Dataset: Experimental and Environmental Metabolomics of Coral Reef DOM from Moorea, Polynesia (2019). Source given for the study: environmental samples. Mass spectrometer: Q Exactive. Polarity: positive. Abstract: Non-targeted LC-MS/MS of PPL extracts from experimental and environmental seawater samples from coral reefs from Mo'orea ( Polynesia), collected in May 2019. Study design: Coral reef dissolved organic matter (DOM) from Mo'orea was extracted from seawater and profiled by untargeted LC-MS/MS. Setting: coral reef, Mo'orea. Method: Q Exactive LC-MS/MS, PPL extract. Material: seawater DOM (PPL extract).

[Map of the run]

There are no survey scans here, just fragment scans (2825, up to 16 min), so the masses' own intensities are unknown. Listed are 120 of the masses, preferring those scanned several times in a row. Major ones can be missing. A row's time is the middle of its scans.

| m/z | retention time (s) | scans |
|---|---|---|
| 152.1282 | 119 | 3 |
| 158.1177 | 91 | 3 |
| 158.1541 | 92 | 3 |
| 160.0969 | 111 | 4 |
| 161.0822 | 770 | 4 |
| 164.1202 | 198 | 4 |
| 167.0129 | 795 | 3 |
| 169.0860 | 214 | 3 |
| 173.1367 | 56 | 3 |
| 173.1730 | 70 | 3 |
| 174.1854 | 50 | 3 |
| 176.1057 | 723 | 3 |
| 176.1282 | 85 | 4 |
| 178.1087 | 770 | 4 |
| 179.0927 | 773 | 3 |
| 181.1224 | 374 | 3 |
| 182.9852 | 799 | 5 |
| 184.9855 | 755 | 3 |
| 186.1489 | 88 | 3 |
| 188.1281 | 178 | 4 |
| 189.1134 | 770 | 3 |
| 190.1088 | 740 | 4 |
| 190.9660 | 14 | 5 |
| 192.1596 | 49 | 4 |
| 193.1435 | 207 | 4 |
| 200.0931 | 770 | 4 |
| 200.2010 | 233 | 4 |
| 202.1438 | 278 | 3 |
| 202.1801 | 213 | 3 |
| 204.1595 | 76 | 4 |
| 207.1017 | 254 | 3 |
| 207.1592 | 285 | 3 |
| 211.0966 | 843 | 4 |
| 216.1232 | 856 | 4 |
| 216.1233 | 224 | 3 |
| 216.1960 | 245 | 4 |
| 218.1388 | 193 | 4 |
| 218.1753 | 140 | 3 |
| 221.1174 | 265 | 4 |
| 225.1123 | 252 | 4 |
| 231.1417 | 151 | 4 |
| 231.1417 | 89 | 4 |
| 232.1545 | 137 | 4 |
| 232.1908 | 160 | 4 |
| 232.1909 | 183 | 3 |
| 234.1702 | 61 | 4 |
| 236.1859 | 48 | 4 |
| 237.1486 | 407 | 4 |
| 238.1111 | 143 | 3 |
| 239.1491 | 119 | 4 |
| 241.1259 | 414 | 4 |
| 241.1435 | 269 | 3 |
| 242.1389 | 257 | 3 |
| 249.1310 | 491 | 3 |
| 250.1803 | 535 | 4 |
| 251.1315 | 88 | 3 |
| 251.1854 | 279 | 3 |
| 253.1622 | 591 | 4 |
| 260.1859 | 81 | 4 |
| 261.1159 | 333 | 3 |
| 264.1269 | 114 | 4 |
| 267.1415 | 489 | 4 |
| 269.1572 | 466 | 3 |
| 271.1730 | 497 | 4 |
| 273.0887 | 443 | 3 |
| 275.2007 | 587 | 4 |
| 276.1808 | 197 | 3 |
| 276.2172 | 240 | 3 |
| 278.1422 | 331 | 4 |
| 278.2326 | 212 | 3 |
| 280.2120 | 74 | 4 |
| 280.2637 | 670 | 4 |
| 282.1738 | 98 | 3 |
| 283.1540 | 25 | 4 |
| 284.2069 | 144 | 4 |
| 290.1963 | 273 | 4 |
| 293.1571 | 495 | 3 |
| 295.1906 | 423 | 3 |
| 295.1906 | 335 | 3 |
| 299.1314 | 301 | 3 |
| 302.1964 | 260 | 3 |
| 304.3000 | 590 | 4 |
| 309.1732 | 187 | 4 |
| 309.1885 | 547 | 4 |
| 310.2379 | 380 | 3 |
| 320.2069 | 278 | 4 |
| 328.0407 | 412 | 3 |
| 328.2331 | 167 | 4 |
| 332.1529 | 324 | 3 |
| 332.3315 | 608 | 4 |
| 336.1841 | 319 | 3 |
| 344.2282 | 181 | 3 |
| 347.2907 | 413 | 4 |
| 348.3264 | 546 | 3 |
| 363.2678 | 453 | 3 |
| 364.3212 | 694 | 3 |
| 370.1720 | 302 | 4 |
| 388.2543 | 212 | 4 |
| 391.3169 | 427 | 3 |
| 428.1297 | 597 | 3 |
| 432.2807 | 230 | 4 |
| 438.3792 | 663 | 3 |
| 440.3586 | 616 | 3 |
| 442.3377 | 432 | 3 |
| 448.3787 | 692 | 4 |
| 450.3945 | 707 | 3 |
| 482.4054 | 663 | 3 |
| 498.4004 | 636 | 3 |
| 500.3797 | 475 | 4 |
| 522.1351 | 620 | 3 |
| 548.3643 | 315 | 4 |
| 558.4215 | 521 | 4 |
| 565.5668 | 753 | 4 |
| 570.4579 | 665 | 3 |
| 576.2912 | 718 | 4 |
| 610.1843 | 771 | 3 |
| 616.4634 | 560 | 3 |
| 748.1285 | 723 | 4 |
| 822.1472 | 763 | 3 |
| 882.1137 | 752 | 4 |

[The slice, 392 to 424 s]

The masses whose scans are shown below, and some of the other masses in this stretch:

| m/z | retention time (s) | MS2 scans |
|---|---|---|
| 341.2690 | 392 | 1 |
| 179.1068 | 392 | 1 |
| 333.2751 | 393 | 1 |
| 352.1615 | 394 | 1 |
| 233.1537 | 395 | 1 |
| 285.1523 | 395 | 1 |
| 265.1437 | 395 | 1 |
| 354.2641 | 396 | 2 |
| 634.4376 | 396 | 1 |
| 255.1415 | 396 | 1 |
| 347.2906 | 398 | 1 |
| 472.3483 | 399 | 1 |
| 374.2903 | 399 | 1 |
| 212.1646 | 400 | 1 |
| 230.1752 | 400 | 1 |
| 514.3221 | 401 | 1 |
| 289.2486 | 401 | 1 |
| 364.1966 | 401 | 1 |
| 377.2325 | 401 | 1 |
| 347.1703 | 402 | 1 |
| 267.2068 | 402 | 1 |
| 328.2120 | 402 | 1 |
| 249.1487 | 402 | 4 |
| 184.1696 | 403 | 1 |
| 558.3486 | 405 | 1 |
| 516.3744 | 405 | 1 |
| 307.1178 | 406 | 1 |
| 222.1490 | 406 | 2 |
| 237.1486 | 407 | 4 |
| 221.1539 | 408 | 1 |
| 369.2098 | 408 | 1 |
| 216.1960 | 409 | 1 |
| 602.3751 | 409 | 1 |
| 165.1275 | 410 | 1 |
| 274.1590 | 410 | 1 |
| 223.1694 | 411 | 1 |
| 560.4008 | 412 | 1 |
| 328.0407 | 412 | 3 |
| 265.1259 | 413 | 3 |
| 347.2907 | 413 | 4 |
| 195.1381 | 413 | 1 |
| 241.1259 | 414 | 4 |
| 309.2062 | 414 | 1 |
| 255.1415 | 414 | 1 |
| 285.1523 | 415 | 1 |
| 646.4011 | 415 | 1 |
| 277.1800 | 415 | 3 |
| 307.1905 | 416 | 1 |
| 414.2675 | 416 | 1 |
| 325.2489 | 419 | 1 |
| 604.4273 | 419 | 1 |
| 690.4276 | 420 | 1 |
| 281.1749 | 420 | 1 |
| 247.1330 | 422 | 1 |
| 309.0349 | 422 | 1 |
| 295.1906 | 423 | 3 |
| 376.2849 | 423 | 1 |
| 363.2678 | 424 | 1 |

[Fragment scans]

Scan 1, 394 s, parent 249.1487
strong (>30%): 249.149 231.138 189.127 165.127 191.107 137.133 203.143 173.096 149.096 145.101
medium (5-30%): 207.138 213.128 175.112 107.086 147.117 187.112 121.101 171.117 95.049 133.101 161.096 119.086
Composition C15H21O3+; not identified further. Confidence 1.00.
Annotated peaks: 95.049 = C6H7O+; 107.086 = C8H11+; 119.086 = C9H11+; 133.101 = C10H13+; 137.133 = C10H17+; 145.101 = C11H13+; 147.117 = C11H15+; 149.096 = C10H13O+; 161.096 = C11H13O+; 165.127 = C11H17O+; 171.117 = C13H15+; 173.096 = C12H13O+; 175.112 = C12H15O+; 187.112 = C13H15O+; 189.127 = C13H17O+; 191.107 = C12H15O2+; 203.143 = C14H19O+; 207.138 = C13H19O2+; 213.128 = C15H17O+; 231.138 = C15H19O2+; 249.149 = C15H21O3+ precursor

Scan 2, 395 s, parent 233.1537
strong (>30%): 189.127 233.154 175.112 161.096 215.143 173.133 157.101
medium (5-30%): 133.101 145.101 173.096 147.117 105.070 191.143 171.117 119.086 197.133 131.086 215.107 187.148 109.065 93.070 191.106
Composition C15H21O2+; not identified further. Confidence 1.00.
Annotated peaks: 93.070 = C7H9+; 105.070 = C8H9+; 109.065 = C7H9O+; 119.086 = C9H11+; 131.086 = C10H11+; 133.101 = C10H13+; 145.101 = C11H13+; 147.117 = C11H15+; 157.101 = C12H13+; 161.096 = C11H13O+; 171.117 = C13H15+; 173.096 = C12H13O+; 173.133 = C13H17+; 175.112 = C12H15O+; 187.148 = C14H19+; 189.127 = C13H17O+; 191.106 = C12H15O2+; 191.143 = C13H19O+; 197.133 = C15H17+; 215.143 = C15H19O+; 233.154 = C15H21O2+ precursor

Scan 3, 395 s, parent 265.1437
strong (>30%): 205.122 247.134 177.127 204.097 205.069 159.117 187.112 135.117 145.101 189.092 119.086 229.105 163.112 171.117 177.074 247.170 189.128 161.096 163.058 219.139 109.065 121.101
Composition C15H21O4+; not identified further. Confidence 1.00.
Annotated peaks: 109.065 = C7H9O+; 119.086 = C9H11+; 135.117 = C10H15+; 145.101 = C11H13+; 159.117 = C12H15+; 161.096 = C11H13O+; 163.112 = C11H15O+; 171.117 = C13H15+; 177.127 = C12H17O+; 187.112 = C13H15O+; 189.092 = C12H13O2+; 189.128 = C13H17O+; 205.122 = C13H17O2+; 219.139 = C14H19O2+; 247.134 = C15H19O3+

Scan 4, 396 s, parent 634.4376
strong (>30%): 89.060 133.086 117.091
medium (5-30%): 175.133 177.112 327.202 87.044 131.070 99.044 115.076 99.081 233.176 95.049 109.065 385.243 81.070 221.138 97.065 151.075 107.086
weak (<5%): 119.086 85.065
Tentative composition C29H64NO13+. Confidence 0.54.
Annotated peaks: 81.070 = C6H9+; 85.065 = C5H9O+; 87.044 = C4H7O2+; 89.060 = C4H9O2+; 95.049 = C6H7O+; 97.065 = C6H9O+; 99.044 = C5H7O2+; 99.081 = C6H11O+; 107.086 = C8H11+; 109.065 = C7H9O+; 115.076 = C6H11O2+; 117.091 = C6H13O2+; 119.086 = C9H11+; 131.070 = C6H11O3+; 133.086 = C6H13O3+; 151.075 = C9H11O2+; 175.133 = C9H19O3+; 177.112 = C8H17O4+; 221.138 = C10H21O5+; 233.176 = C12H25O4+; 327.202 = C14H31O8+; 385.243 = C17H37O9+

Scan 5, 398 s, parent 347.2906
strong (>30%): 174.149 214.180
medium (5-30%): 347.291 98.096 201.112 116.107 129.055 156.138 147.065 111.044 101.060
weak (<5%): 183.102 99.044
Composition C18H39N2O4+; not identified further. Confidence 0.97.
Annotated peaks: 98.096 = C6H12N+; 101.060 = C5H9O2+; 111.044 = C6H7O2+; 116.107 = C6H14NO+; 129.055 = C6H9O3+; 147.065 = C6H11O4+; 156.138 = C9H18NO+; 174.149 = C9H20NO2+; 214.180 = C12H24NO2+; 347.291 = C18H39N2O4+ precursor

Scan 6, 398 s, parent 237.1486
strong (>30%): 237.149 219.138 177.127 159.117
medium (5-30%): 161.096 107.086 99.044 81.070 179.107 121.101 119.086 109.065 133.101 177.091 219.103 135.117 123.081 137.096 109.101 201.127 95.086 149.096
Composition C14H21O3+; not identified further. Confidence 1.00.
Annotated peaks: 81.070 = C6H9+; 95.086 = C7H11+; 99.044 = C5H7O2+; 107.086 = C8H11+; 109.065 = C7H9O+; 109.101 = C8H13+; 119.086 = C9H11+; 133.101 = C10H13+; 135.117 = C10H15+; 137.096 = C9H13O+; 149.096 = C10H13O+; 159.117 = C12H15+; 161.096 = C11H13O+; 177.091 = C11H13O2+; 177.127 = C12H17O+; 179.107 = C11H15O2+; 201.127 = C14H17O+; 219.138 = C14H19O2+; 237.149 = C14H21O3+ precursor

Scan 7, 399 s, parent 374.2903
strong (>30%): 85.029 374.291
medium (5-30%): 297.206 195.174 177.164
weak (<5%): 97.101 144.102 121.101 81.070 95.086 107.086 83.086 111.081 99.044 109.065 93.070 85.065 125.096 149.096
CAR 13:0;O, C20H39NO5, [M+H]+; acylcarnitine by its class-specific fragments. Only the carbons, unsaturation and extra oxygens of the chain are known.
Annotated peaks: 85.029 = C4H5O2+; 97.101 = C7H13+; 144.102 = C7H14NO2+; 177.164 = C13H21+; 195.174 = C13H23O+; 297.206 = C17H29O4+; 374.291 = C20H40NO5+ precursor

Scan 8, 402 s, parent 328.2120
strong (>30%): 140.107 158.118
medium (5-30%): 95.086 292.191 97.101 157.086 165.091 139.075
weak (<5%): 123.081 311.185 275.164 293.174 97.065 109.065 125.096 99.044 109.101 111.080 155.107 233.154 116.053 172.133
Composition C17H30NO5+; not identified further. Confidence 1.00.
Annotated peaks: 95.086 = C7H11+; 97.065 = C6H9O+; 97.101 = C7H13+; 139.075 = C8H11O2+; 140.107 = C8H14NO+; 157.086 = C8H13O3+; 158.118 = C8H16NO2+; 165.091 = C10H13O2+; 275.164 = C17H23O3+; 292.191 = C17H26NO3+; 293.174 = C17H25O4+; 311.185 = C17H27O5+

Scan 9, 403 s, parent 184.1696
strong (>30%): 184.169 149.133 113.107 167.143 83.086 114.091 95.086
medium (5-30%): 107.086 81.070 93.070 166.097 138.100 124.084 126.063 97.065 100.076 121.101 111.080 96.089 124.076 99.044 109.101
Composition C11H22NO+; not identified further. Confidence 1.00.
Possible structures for C11H23NO2 [M+H-H2O]+ (probability): 3-hydroxyundecanamide, CCCCCCCCC(O)CC(N)=O: 5%; not listed: 95%
Annotated peaks: 81.070 = C6H9+; 83.086 = C6H11+; 93.070 = C7H9+; 95.086 = C7H11+; 97.065 = C6H9O+; 100.076 = C5H10NO+; 107.086 = C8H11+; 109.101 = C8H13+; 111.080 = C7H11O+; 114.091 = C6H12NO+; 149.133 = C11H17+; 167.143 = C11H19O+; 184.169 = C11H22NO+ precursor

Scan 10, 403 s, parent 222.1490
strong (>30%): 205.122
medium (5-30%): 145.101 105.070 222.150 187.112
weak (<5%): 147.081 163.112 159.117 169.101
Composition C13H20NO2+; not identified further. Confidence 1.00.
Annotated peaks: 105.070 = C8H9+; 145.101 = C11H13+; 147.081 = C10H11O+; 163.112 = C11H15O+; 187.112 = C13H15O+; 205.122 = C13H17O2+; 222.150 = C13H20NO2+ precursor

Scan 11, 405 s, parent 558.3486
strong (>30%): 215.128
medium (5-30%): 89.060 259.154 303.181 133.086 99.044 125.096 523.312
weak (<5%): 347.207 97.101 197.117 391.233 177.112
C25H52NO12+; most likely C25H48O12 as [M+NH4]+. No structure assigned. Confidence 1.00.
Possible structures for C25H48O12 [M+NH4]+ (probability): O=C(O)CCCCCCCC(=O)OCCOCCOCCOCCOCCOCCOCCOCCO (in silico): 13%; O=C(CCCCCCCC(=O)OCCOCCOCCOCCO)OCCOCCOCCOCCO (in silico): 9%; not listed: 78%
Annotated peaks: 89.060 = C4H9O2+; 97.101 = C7H13+; 99.044 = C5H7O2+; 125.096 = C8H13O+; 133.086 = C6H13O3+; 215.128 = C11H19O4+; 259.154 = C13H23O5+; 303.181 = C15H27O6+; 523.312 = C25H47O11+

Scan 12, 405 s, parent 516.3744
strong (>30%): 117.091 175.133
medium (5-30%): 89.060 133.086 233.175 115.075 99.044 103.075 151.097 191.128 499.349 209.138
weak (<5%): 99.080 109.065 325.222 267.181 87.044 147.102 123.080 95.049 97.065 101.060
C24H54NO10+; most likely C24H50O10 as [M+NH4]+. No structure assigned. Confidence 0.97.
Annotated peaks: 89.060 = C4H9O2+; 99.044 = C5H7O2+; 99.080 = C6H11O+; 103.075 = C5H11O2+; 109.065 = C7H9O+; 115.075 = C6H11O2+; 117.091 = C6H13O2+; 133.086 = C6H13O3+; 151.097 = C6H15O4+; 175.133 = C9H19O3+; 191.128 = C9H19O4+; 209.138 = C9H21O5+; 233.175 = C12H25O4+; 325.222 = C15H33O7+; 499.349 = C24H51O10+

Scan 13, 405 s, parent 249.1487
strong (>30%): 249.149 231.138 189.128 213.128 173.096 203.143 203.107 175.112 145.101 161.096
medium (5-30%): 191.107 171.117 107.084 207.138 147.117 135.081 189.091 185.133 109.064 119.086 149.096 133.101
Composition C15H21O3+; not identified further. Confidence 1.00. Likely class: Prenol lipids.
Annotated peaks: 119.086 = C9H11+; 133.101 = C10H13+; 135.081 = C9H11O+; 145.101 = C11H13+; 147.117 = C11H15+; 149.096 = C10H13O+; 161.096 = C11H13O+; 171.117 = C13H15+; 173.096 = C12H13O+; 175.112 = C12H15O+; 185.133 = C14H17+; 189.091 = C12H13O2+; 189.128 = C13H17O+; 191.107 = C12H15O2+; 203.107 = C13H15O2+; 203.143 = C14H19O+; 207.138 = C13H19O2+; 213.128 = C15H17O+; 231.138 = C15H19O2+; 249.149 = C15H21O3+ precursor

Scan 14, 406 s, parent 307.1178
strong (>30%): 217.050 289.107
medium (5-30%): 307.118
C16H19O6+; most likely C16H18O6 as [M+H]+. No structure assigned. Confidence 0.94.
Annotated peaks: 217.050 = C12H9O4+; 289.107 = C16H17O5+; 307.118 = C16H19O6+ precursor

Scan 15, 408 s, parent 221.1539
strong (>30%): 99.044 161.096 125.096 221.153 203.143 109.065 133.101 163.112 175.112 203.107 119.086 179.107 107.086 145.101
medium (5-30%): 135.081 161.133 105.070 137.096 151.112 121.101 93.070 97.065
Composition C14H21O2+; not identified further. Confidence 1.00.
Annotated peaks: 93.070 = C7H9+; 97.065 = C6H9O+; 99.044 = C5H7O2+; 105.070 = C8H9+; 107.086 = C8H11+; 109.065 = C7H9O+; 119.086 = C9H11+; 125.096 = C8H13O+; 133.101 = C10H13+; 135.081 = C9H11O+; 137.096 = C9H13O+; 145.101 = C11H13+; 151.112 = C10H15O+; 161.096 = C11H13O+; 161.133 = C12H17+; 163.112 = C11H15O+; 175.112 = C12H15O+; 179.107 = C11H15O2+; 203.143 = C14H19O+; 221.153 = C14H21O2+ precursor

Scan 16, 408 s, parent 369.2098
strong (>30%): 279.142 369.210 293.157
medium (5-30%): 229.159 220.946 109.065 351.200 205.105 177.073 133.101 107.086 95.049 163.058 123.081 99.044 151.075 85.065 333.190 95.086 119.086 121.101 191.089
Formula only (level 4): ion C20H33O4S+; adduct uncertain.
Annotated peaks: 85.065 = C5H9O+; 95.049 = C6H7O+; 95.086 = C7H11+; 99.044 = C5H7O2+; 107.086 = C8H11+; 109.065 = C7H9O+; 119.086 = C9H11+; 133.101 = C10H13+; 151.075 = C9H11O2+; 163.058 = C10H11S+; 177.073 = C11H13S+; 191.089 = C12H15S+; 205.105 = C13H17S+; 229.159 = C16H21O+; 279.142 = C16H23O2S+; 293.157 = C17H25O2S+; 351.200 = C20H31O3S+; 369.210 = C20H33O4S+ precursor

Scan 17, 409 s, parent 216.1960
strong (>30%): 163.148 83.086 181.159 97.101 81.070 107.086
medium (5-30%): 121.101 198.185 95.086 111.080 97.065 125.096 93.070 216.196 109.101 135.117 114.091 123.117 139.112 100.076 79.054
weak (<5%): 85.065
Composition C12H26NO2+; not identified further. Confidence 1.00.
Annotated peaks: 79.054 = C6H7+; 81.070 = C6H9+; 83.086 = C6H11+; 85.065 = C5H9O+; 93.070 = C7H9+; 95.086 = C7H11+; 97.065 = C6H9O+; 97.101 = C7H13+; 100.076 = C5H10NO+; 107.086 = C8H11+; 109.101 = C8H13+; 111.080 = C7H11O+; 114.091 = C6H12NO+; 123.117 = C9H15+; 135.117 = C10H15+; 139.112 = C9H15O+; 163.148 = C12H19+; 181.159 = C12H21O+; 198.185 = C12H24NO+; 216.196 = C12H26NO2+ precursor

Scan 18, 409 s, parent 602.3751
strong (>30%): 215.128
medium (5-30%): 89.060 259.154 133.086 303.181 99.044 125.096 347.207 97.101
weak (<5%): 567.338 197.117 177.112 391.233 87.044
C27H56NO13+; most likely C27H52O13 as [M+NH4]+. No structure assigned. Confidence 0.98.
Possible structures for C27H52O13 [M+NH4]+ (probability): O=C(O)CCCCCCCC(=O)OCCOCCOCCOCCOCCOCCOCCOCCOCCO (in silico): 15%; O=C(CCCCCCCC(=O)OCCOCCOCCOCCOCCO)OCCOCCOCCOCCO (in silico): 7%; not listed: 78%
Annotated peaks: 89.060 = C4H9O2+; 97.101 = C7H13+; 99.044 = C5H7O2+; 125.096 = C8H13O+; 133.086 = C6H13O3+; 215.128 = C11H19O4+; 259.154 = C13H23O5+; 303.181 = C15H27O6+; 567.338 = C27H51O12+

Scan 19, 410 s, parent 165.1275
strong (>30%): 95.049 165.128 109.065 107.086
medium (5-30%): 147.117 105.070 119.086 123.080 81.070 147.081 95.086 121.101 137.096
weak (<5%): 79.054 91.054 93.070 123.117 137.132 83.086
Composition C11H17O+; not identified further. Confidence 1.00.
Annotated peaks: 79.054 = C6H7+; 81.070 = C6H9+; 95.049 = C6H7O+; 95.086 = C7H11+; 105.070 = C8H9+; 107.086 = C8H11+; 109.065 = C7H9O+; 119.086 = C9H11+; 137.096 = C9H13O+; 147.117 = C11H15+; 165.128 = C11H17O+ precursor

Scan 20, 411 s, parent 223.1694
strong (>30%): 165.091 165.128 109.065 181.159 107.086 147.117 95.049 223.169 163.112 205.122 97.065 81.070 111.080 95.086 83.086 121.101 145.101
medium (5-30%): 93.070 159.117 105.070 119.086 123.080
C14H23O2+; most likely C14H22O2 as [M+H]+. No structure assigned. Confidence 0.94.
Annotated peaks: 81.070 = C6H9+; 83.086 = C6H11+; 93.070 = C7H9+; 95.049 = C6H7O+; 95.086 = C7H11+; 97.065 = C6H9O+; 105.070 = C8H9+; 107.086 = C8H11+; 109.065 = C7H9O+; 111.080 = C7H11O+; 119.086 = C9H11+; 145.101 = C11H13+; 147.117 = C11H15+; 159.117 = C12H15+; 163.112 = C11H15O+; 165.091 = C10H13O2+; 165.128 = C11H17O+; 181.159 = C12H21O+; 223.169 = C14H23O2+ precursor

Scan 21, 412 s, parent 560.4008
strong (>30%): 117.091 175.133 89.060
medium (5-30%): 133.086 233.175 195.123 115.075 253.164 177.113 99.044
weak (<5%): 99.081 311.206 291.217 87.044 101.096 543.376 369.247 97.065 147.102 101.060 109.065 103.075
C26H58NO11+; most likely C26H54O11 as [M+NH4]+. No structure assigned. Confidence 0.96. Likely class: Organooxygen compounds.
Possible structures for C26H54O11 [M+NH4]+ (probability): CC(CO)OCC(C)OCC(C)OCC(C)OCC(C)OCC(C)OCCOCCOCCOCCO (in silico): 18%; not listed: 82%
Annotated peaks: 89.060 = C4H9O2+; 99.044 = C5H7O2+; 99.081 = C6H11O+; 115.075 = C6H11O2+; 117.091 = C6H13O2+; 133.086 = C6H13O3+; 175.133 = C9H19O3+; 177.113 = C8H17O4+; 195.123 = C8H19O5+; 233.175 = C12H25O4+; 253.164 = C11H25O6+; 311.206 = C14H31O7+

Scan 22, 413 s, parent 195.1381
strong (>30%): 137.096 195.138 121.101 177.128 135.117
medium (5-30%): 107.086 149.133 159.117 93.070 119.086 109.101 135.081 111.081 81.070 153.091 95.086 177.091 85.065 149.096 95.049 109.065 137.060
Composition C12H19O2+; not identified further. Confidence 1.00.
Annotated peaks: 81.070 = C6H9+; 85.065 = C5H9O+; 93.070 = C7H9+; 95.049 = C6H7O+; 95.086 = C7H11+; 107.086 = C8H11+; 109.065 = C7H9O+; 109.101 = C8H13+; 111.081 = C7H11O+; 119.086 = C9H11+; 135.081 = C9H11O+; 135.117 = C10H15+; 137.060 = C8H9O2+; 137.096 = C9H13O+; 149.096 = C10H13O+; 149.133 = C11H17+; 153.091 = C9H13O2+; 159.117 = C12H15+; 177.128 = C12H17O+; 195.138 = C12H19O2+ precursor

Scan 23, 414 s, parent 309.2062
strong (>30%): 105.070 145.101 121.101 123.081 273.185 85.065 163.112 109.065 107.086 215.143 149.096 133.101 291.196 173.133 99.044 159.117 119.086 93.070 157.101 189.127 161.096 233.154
Composition C18H29O4+; not identified further. Confidence 1.00.
Annotated peaks: 85.065 = C5H9O+; 93.070 = C7H9+; 99.044 = C5H7O2+; 105.070 = C8H9+; 107.086 = C8H11+; 109.065 = C7H9O+; 119.086 = C9H11+; 133.101 = C10H13+; 145.101 = C11H13+; 149.096 = C10H13O+; 157.101 = C12H13+; 159.117 = C12H15+; 161.096 = C11H13O+; 163.112 = C11H15O+; 173.133 = C13H17+; 189.127 = C13H17O+; 215.143 = C15H19O+; 233.154 = C15H21O2+; 273.185 = C18H25O2+; 291.196 = C18H27O3+

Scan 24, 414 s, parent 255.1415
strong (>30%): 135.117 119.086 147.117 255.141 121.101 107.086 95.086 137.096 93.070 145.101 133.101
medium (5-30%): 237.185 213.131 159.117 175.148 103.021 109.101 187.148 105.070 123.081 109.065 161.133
Composition C14H23O2S+; not identified further. Confidence 0.99.
Annotated peaks: 93.070 = C7H9+; 95.086 = C7H11+; 103.021 = C4H7OS+; 105.070 = C8H9+; 107.086 = C8H11+; 109.065 = C7H9O+; 109.101 = C8H13+; 119.086 = C9H11+; 133.101 = C10H13+; 135.117 = C10H15+; 137.096 = C9H13O+; 145.101 = C11H13+; 147.117 = C11H15+; 159.117 = C12H15+; 161.133 = C12H17+; 175.148 = C13H19+; 187.148 = C14H19+; 213.131 = C12H21OS+; 255.141 = C14H23O2S+ precursor

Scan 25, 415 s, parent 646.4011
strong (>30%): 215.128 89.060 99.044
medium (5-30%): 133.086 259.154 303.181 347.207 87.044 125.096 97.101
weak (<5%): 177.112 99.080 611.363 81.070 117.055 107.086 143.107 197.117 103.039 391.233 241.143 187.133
C29H60NO14+; most likely C29H56O14 as [M+NH4]+. No structure assigned. Confidence 0.97.
Possible structures for C29H56O14 [M+NH4]+ (probability): O=C(O)CCCCCCCC(=O)OCCOCCOCCOCCOCCOCCOCCOCCOCCOCCO (in silico): 16%; not listed: 84%
Annotated peaks: 87.044 = C4H7O2+; 89.060 = C4H9O2+; 97.101 = C7H13+; 99.044 = C5H7O2+; 99.080 = C6H11O+; 125.096 = C8H13O+; 133.086 = C6H13O3+; 177.112 = C8H17O4+; 215.128 = C11H19O4+; 259.154 = C13H23O5+; 303.181 = C15H27O6+; 347.207 = C17H31O7+

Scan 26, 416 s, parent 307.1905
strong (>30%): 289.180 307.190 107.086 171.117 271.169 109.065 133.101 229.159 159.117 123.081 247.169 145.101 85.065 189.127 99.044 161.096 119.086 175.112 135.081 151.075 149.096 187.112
Composition C18H27O4+; not identified further. Confidence 1.00.
Annotated peaks: 85.065 = C5H9O+; 99.044 = C5H7O2+; 107.086 = C8H11+; 109.065 = C7H9O+; 119.086 = C9H11+; 133.101 = C10H13+; 135.081 = C9H11O+; 145.101 = C11H13+; 149.096 = C10H13O+; 151.075 = C9H11O2+; 159.117 = C12H15+; 161.096 = C11H13O+; 171.117 = C13H15+; 175.112 = C12H15O+; 187.112 = C13H15O+; 189.127 = C13H17O+; 229.159 = C16H21O+; 247.169 = C16H23O2+; 271.169 = C18H23O2+; 289.180 = C18H25O3+; 307.190 = C18H27O4+ precursor

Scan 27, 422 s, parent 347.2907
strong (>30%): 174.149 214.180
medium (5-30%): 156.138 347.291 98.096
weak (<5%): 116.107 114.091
Composition C18H39N2O4+; not identified further. Confidence 0.92.
Annotated peaks: 98.096 = C6H12N+; 116.107 = C6H14NO+; 156.138 = C9H18NO+; 174.149 = C9H20NO2+; 214.180 = C12H24NO2+; 347.291 = C18H39N2O4+ precursor

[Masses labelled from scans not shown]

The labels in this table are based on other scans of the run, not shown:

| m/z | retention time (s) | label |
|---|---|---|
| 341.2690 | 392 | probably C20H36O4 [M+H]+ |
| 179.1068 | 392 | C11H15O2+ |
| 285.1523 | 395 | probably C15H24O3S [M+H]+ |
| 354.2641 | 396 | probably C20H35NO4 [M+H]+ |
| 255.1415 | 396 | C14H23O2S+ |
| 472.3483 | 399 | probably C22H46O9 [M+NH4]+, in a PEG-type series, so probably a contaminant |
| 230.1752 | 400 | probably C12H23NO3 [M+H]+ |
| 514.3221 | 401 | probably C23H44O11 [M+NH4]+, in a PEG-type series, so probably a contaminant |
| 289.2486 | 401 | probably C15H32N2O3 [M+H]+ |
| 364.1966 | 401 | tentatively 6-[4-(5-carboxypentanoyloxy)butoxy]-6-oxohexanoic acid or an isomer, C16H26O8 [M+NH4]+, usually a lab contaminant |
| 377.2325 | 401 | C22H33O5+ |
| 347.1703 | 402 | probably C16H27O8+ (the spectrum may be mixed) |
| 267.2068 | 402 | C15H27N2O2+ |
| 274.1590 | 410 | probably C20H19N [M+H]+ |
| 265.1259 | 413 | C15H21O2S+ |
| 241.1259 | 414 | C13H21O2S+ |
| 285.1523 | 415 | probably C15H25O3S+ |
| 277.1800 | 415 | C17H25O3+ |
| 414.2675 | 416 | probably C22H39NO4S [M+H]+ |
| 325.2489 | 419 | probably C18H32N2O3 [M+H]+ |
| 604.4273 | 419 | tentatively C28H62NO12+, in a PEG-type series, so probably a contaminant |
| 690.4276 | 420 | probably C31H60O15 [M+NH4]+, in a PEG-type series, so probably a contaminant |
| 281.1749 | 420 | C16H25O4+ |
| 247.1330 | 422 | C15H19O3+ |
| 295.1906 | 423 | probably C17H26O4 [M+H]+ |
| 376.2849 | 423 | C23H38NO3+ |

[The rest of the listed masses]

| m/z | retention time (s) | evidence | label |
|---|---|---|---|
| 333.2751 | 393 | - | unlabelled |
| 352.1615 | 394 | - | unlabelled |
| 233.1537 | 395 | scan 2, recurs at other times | C15H21O2+ (perhaps background, or a peak's tail) |
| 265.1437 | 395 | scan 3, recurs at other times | C15H21O4+ (perhaps background, or a peak's tail) |
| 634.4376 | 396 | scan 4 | tentatively C29H64NO13+ |
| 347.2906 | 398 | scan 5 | C18H39N2O4+ |
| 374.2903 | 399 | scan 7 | CAR 13:0;O, C20H39NO5 [M+H]+ |
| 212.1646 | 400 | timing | probably [M+H-H2O]+ of the molecule that gives 230.1752 (C12H23NO3) |
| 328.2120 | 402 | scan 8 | C17H30NO5+ |
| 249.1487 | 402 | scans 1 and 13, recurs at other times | C15H21O3+ (perhaps background, or a peak's tail) |
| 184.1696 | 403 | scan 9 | C11H22NO+ |
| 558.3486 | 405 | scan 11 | probably C25H48O12 [M+NH4]+, in a PEG-type series, so probably a contaminant |
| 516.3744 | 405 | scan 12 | probably C24H50O10 [M+NH4]+, in a PEG-type series, so probably a contaminant |
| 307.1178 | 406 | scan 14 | probably C16H18O6 [M+H]+ |
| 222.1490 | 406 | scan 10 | C13H20NO2+ |
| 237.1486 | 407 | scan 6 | C14H21O3+ |
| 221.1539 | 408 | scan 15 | C14H21O2+ |
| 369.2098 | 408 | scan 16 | C20H33O4S+ |
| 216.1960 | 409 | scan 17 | C12H26NO2+ |
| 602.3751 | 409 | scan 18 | probably C27H52O13 [M+NH4]+, in a PEG-type series, so probably a contaminant |
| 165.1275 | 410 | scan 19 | C11H17O+ |
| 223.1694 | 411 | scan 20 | probably C14H22O2 [M+H]+ |
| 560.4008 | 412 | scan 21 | probably C26H54O11 [M+NH4]+, in a PEG-type series, so probably a contaminant |
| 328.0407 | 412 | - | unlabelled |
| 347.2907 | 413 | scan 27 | C18H39N2O4+ |
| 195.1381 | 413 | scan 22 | C12H19O2+ |
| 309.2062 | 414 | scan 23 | C18H29O4+ |
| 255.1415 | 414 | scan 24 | C14H23O2S+ |
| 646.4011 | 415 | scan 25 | probably C29H56O14 [M+NH4]+, in a PEG-type series, so probably a contaminant |
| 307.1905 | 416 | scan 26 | C18H27O4+ |
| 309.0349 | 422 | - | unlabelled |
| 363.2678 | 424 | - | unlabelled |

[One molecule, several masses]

- At 400 s, 2 masses probably come from one molecule, C12H23NO3: 230.1752 [M+H]+ and 212.1646 [M+H-H2O]+.